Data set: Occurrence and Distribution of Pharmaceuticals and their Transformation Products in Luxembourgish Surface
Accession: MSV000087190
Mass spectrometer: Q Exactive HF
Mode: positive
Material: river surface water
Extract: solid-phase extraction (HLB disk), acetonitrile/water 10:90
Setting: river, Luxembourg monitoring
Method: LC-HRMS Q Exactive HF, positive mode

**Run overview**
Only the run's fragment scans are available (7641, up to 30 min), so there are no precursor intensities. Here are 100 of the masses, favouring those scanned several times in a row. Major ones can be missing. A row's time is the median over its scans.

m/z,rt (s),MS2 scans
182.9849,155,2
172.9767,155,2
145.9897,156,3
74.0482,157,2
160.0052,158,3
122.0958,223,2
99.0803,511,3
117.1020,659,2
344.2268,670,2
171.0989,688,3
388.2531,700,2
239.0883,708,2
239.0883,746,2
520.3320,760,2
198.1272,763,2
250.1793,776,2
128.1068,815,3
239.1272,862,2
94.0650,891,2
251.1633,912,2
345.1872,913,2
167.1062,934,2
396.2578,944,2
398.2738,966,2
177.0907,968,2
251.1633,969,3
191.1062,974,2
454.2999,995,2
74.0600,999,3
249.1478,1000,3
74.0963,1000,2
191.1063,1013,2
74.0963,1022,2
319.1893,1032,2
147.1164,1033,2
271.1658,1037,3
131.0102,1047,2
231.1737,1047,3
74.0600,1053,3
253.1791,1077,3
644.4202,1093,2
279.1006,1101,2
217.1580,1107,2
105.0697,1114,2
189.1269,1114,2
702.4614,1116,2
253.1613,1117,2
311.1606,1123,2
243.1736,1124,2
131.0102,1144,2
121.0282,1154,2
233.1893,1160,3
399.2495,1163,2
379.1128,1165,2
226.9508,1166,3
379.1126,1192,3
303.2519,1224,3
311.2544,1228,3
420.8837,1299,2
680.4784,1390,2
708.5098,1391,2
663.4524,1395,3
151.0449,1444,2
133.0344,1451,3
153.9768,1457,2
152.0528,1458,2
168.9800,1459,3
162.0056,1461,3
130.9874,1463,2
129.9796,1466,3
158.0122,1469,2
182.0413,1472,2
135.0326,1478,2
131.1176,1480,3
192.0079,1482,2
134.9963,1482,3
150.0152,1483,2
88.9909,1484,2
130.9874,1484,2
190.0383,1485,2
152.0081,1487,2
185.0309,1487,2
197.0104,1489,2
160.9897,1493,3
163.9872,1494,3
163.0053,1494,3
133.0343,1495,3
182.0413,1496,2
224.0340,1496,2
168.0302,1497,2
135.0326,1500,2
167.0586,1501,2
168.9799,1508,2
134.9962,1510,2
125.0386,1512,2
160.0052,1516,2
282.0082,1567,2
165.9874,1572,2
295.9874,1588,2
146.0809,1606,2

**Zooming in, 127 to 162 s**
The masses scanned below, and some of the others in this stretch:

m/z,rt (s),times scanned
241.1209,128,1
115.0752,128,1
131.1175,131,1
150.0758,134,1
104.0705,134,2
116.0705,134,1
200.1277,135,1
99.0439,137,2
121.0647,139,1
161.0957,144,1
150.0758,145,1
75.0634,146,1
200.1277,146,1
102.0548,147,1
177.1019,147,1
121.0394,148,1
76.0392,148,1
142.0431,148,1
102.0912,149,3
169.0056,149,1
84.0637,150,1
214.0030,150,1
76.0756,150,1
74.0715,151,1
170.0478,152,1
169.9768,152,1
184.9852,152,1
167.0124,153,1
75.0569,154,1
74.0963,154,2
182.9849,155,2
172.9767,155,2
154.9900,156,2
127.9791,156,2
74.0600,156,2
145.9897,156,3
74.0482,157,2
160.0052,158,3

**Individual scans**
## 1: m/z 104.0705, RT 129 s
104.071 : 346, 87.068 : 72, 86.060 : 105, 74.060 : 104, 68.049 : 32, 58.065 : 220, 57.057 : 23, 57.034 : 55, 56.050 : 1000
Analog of threonine (CC(O)C(N)C(=O)O); mass difference -15.9949, -O. Formula C4H9NO2, [M+H]+. Probably one oxygen fewer (a deoxy form); the site is not known. The formula is firmer than the structure.
Peaks: 104.071: precursor; 86.060: C4H8NO+ (H2O lost); 74.060: C3H8NO+ (CH2O lost); 68.049: C4H6N+ (2 H2O lost); 58.065: C3H8N+ (CH2O2 lost); 57.034: C3H5O+ (CH5NO lost); 56.050: C3H6N+ (CH4O2 lost)

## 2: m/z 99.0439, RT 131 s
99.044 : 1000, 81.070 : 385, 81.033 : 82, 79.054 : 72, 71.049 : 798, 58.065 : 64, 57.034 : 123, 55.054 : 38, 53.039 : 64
Composition C5H7O2+; not identified further.
Peaks: 99.044: precursor; 81.033: C5H5O+ (H2O lost); 71.049: C4H7O+ (CO lost); 57.034: C3H5O+ (C2H2O lost); 55.054: C4H7+ (CO2 lost); 53.039: C4H5+ (CH2O2 lost)

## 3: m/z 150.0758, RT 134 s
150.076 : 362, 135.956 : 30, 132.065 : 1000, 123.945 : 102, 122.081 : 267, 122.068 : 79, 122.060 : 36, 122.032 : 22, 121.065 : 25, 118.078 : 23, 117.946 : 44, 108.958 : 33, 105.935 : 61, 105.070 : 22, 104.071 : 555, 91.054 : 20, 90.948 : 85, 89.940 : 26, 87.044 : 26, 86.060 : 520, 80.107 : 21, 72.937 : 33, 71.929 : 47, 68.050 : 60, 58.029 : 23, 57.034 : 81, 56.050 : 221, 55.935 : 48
Likely formula C5H11NO4 ([M+H]+, ion C5H12NO4+).
Peaks: 150.076: precursor; 132.065: C5H10NO3+ (H2O lost); 122.081: C4H12NO3+ (CO lost); 104.071: C4H10NO2+ (CH2O2 lost); 86.060: C4H8NO+ (CH2O2 + H2O lost); 68.050: C4H6N+; 57.034: C3H5O+ (C2H7NO3 lost); 56.050: C3H6N+ (C2H6O4 lost)
Candidates for C5H11NO4 [M+H]+, with the chance of each: N-[1,3-dihydroxy-2-(hydroxymethyl)propan-2-yl]formamide, O=CNC(CO)(CO)CO, p=24%; N-(2,3,4-trihydroxybutyl)formamide, O=CNCC(O)C(O)CO, p=6%; other, p=70%

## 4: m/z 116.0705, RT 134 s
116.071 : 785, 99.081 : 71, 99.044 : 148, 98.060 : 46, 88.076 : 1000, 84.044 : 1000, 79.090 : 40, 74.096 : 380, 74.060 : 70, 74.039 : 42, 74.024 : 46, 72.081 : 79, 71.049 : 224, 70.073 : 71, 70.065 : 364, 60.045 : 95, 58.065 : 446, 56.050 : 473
Likely formula C5H9NO2 ([M+H]+, ion C5H10NO2+).
Peaks: 116.071: precursor; 99.044: C5H7O2+ (NH3 lost); 98.060: C5H8NO+ (H2O lost); 88.076: C4H10NO+ (CO lost); 84.044: C4H6NO+ (CH4O lost); 74.060: C3H8NO+ (C2H2O lost); 74.024: C2H4NO2+ (C3H6 lost); 72.081: C4H10N+ (CO2 lost); 71.049: C4H7O+ (CH3NO lost); 70.065: C4H8N+ (CH2O2 lost); 60.045: C2H6NO+ (C3H4O lost); 58.065: C3H8N+ (C2H2O2 lost); 56.050: C3H6N+ (C2H4O2 lost)

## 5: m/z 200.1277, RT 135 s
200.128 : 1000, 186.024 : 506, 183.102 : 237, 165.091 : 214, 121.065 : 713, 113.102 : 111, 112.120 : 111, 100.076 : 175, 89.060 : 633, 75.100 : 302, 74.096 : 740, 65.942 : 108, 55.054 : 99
Composition C10H18NO3+; not identified further. Class: Phenol ethers.
Peaks: 200.128: precursor; 183.102: C10H15O3+ (NH3 lost); 165.091: C10H13O2+ (H2O + NH3 lost); 121.065: C8H9O+; 89.060: C4H9O2+; 55.054: C4H7+

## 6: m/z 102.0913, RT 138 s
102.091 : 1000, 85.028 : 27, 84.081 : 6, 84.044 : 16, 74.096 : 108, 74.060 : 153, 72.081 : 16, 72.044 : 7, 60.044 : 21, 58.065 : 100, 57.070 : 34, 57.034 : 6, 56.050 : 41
Composition C5H12NO+; not identified further.
Peaks: 102.091: precursor; 74.096: C4H12N+ (CO lost); 74.060: C3H8NO+ (C2H4 lost); 72.081: C4H10N+ (CH2O lost); 72.044: C3H6NO+ (C2H6 lost); 60.044: C2H6NO+ (C3H6 lost); 58.065: C3H8N+ (C2H4O lost); 57.070: C4H9+ (CH3NO lost); 56.050: C3H6N+ (C2H6O lost)

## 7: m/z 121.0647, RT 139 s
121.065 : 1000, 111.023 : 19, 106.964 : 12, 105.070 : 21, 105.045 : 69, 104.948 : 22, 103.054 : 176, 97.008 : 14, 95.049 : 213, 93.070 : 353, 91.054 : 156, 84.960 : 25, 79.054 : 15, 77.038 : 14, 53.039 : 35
Composition C8H9O+; not identified further.
Peaks: 121.065: precursor; 103.054: C8H7+ (H2O lost); 95.049: C6H7O+ (C2H2 lost); 93.070: C7H9+ (CO lost); 91.054: C7H7+ (CH2O lost); 79.054: C6H7+ (C2H2O lost); 53.039: C4H5+ (C4H4O lost)

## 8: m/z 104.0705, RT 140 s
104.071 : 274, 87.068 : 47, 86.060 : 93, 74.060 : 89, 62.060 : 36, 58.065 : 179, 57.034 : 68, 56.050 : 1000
Composition C4H10NO2+; not identified further.
Peaks: 104.071: precursor; 86.060: C4H8NO+ (H2O lost); 74.060: C3H8NO+ (CH2O lost); 58.065: C3H8N+ (CH2O2 lost); 57.034: C3H5O+ (CH5NO lost); 56.050: C3H6N+ (CH4O2 lost)

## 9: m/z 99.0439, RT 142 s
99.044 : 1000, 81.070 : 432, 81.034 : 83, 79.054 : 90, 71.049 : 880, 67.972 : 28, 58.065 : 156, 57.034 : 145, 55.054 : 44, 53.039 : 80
Composition C5H7O2+; not identified further.
Peaks: 99.044: precursor; 81.034: C5H5O+ (H2O lost); 71.049: C4H7O+ (CO lost); 57.034: C3H5O+ (C2H2O lost); 55.054: C4H7+ (CO2 lost); 53.039: C4H5+ (CH2O2 lost)

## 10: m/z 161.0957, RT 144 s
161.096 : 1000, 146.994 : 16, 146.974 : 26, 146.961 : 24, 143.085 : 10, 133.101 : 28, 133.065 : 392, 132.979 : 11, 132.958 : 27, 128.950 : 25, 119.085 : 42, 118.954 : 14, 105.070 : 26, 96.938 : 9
Composition C11H13O+; not identified further.
Peaks: 161.096: precursor; 133.101: C10H13+ (CO lost); 133.065: C9H9O+ (C2H4 lost); 119.085: C9H11+ (C2H2O lost); 105.070: C8H9+ (C3H4O lost)

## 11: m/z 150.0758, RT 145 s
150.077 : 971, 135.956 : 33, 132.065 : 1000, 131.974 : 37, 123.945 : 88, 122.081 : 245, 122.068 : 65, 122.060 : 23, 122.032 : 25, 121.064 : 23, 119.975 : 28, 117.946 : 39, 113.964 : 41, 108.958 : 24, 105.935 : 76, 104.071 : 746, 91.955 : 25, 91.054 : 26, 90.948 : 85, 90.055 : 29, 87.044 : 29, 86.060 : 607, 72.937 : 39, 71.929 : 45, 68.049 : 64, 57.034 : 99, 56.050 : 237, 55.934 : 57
Likely formula C5H11NO4 ([M+H]+, ion C5H12NO4+).
Peaks: 150.077: precursor; 132.065: C5H10NO3+ (H2O lost); 122.081: C4H12NO3+ (CO lost); 104.071: C4H10NO2+ (CH2O2 lost); 86.060: C4H8NO+ (CH2O2 + H2O lost); 68.049: C4H6N+; 57.034: C3H5O+ (C2H7NO3 lost); 56.050: C3H6N+ (C2H6O4 lost)
Candidates for C5H11NO4 [M+H]+, with the chance of each: N-[1,3-dihydroxy-2-(hydroxymethyl)propan-2-yl]formamide, O=CNC(CO)(CO)CO, p=24%; N-(2,3,4-trihydroxybutyl)formamide, O=CNCC(O)C(O)CO, p=6%; other, p=70%

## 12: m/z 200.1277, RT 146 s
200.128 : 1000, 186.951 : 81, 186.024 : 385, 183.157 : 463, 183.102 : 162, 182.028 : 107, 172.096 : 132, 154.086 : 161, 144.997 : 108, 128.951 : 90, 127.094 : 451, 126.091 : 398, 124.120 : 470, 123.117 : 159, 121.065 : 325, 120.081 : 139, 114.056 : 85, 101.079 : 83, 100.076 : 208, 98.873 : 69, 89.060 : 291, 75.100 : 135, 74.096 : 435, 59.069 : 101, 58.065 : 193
Tentative composition C10H18NO3+.
Peaks: 200.128: precursor; 183.102: C10H15O3+ (NH3 lost); 172.096: C8H14NO3+ (C2H4 lost); 154.086: C8H12NO2+ (C2H6O lost); 123.117: C9H15+ (CH3NO3 lost); 121.065: C8H9O+; 89.060: C4H9O2+

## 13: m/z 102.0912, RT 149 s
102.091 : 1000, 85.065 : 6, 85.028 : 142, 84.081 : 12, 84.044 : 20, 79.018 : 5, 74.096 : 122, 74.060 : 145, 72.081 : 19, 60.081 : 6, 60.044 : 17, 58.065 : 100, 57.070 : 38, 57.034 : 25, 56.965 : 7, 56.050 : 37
Composition C5H12NO+; not identified further. Class: Carboxylic acids and derivatives.
Peaks: 102.091: precursor; 85.065: C5H9O+ (NH3 lost); 84.081: C5H10N+ (H2O lost); 74.096: C4H12N+ (CO lost); 74.060: C3H8NO+ (C2H4 lost); 72.081: C4H10N+ (CH2O lost); 60.044: C2H6NO+ (C3H6 lost); 58.065: C3H8N+ (C2H4O lost); 57.070: C4H9+ (CH3NO lost); 57.034: C3H5O+ (C2H7N lost); 56.050: C3H6N+ (C2H6O lost)

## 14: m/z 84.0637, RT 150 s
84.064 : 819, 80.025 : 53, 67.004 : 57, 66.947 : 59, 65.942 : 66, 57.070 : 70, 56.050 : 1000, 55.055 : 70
Likely formula C4H6N2 ([M+H]+, ion C4H7N2+). What was isolated is the M+1 isotope of that ion.

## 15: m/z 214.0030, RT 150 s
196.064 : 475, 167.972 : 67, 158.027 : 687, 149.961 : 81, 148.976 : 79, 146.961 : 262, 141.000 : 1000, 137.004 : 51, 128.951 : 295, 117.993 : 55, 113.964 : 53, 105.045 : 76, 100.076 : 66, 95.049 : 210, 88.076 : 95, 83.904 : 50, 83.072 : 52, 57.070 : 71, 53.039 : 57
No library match. No confident formula. Low-mass fragments fit 105.045 C6H5N2+, 53.039 C4H5+.

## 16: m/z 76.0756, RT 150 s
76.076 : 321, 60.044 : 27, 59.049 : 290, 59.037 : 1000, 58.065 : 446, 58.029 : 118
Likely formula C3H9NO ([M+H]+, ion C3H10NO+).

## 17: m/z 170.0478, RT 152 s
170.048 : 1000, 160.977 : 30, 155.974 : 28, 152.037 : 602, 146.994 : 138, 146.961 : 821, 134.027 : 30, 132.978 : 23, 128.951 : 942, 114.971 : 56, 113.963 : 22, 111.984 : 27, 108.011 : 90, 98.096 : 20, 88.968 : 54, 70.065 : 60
Composition C4H12NO4S+; not identified further.

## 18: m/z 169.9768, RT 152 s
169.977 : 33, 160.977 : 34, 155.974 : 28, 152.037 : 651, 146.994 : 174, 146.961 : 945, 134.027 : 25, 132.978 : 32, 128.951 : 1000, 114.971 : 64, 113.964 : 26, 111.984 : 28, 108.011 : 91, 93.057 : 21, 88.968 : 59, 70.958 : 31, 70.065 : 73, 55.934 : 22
Likely iron adduct ion: FeC4H6N2O2+.

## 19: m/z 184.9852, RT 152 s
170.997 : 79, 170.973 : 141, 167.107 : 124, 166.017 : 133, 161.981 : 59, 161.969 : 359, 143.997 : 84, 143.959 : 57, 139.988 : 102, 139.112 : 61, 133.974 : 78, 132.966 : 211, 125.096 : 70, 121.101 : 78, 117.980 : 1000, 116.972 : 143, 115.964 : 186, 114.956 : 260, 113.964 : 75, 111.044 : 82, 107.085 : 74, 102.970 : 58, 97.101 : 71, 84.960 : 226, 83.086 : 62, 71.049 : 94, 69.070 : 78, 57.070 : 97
Reads as inorganic or metal-containing ion. This scan alone may not settle the call.

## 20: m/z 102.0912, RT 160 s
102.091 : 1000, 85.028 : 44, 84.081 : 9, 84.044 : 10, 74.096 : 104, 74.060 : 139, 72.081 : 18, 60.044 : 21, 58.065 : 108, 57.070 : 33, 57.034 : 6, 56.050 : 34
Composition C5H12NO+; not identified further.
Peaks: 102.091: precursor; 84.081: C5H10N+ (H2O lost); 74.096: C4H12N+ (CO lost); 74.060: C3H8NO+ (C2H4 lost); 72.081: C4H10N+ (CH2O lost); 60.044: C2H6NO+ (C3H6 lost); 58.065: C3H8N+ (C2H4O lost); 57.070: C4H9+ (CH3NO lost); 56.050: C3H6N+ (C2H6O lost)

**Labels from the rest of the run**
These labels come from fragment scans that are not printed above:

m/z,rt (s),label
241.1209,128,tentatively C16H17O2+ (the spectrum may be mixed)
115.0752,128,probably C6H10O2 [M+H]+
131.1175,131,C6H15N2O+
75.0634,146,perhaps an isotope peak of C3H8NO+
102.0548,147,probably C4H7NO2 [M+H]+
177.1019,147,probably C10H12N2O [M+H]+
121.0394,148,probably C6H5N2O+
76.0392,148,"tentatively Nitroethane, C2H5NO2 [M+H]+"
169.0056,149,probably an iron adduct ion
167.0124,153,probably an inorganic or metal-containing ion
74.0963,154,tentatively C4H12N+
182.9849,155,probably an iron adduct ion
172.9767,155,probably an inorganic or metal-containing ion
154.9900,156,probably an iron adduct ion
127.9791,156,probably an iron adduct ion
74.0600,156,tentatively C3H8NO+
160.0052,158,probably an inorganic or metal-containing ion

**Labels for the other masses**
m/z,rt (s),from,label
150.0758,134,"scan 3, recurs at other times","probably C5H11NO4 [M+H]+ (perhaps background, or a peak's tail)"
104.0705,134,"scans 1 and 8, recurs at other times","probably C4H9NO2 [M+H]+ (perhaps background, or a peak's tail)"
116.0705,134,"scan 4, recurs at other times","probably C5H9NO2 [M+H]+ (perhaps background, or a peak's tail)"
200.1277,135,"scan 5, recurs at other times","C10H18NO3+ (perhaps background, or a peak's tail)"
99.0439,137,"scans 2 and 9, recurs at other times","C5H7O2+ (perhaps background, or a peak's tail)"
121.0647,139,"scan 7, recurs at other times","C8H9O+ (perhaps background, or a peak's tail)"
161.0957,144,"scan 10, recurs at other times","C11H13O+ (perhaps background, or a peak's tail)"
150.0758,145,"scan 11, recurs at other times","probably C5H11NO4 [M+H]+ (perhaps background, or a peak's tail)"
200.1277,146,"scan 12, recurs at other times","tentatively C10H18NO3+ (perhaps background, or a peak's tail)"
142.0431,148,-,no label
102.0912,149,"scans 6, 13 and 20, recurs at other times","C5H12NO+ (perhaps background, or a peak's tail)"
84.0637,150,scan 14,perhaps an isotope peak of C4H7N2+
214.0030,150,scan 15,no label
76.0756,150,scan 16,probably C3H9NO [M+H]+
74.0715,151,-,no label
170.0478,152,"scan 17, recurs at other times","probably C4H12NO4S+ (perhaps background, or a peak's tail)"
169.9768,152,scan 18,probably an iron adduct ion
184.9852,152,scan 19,probably an inorganic or metal-containing ion
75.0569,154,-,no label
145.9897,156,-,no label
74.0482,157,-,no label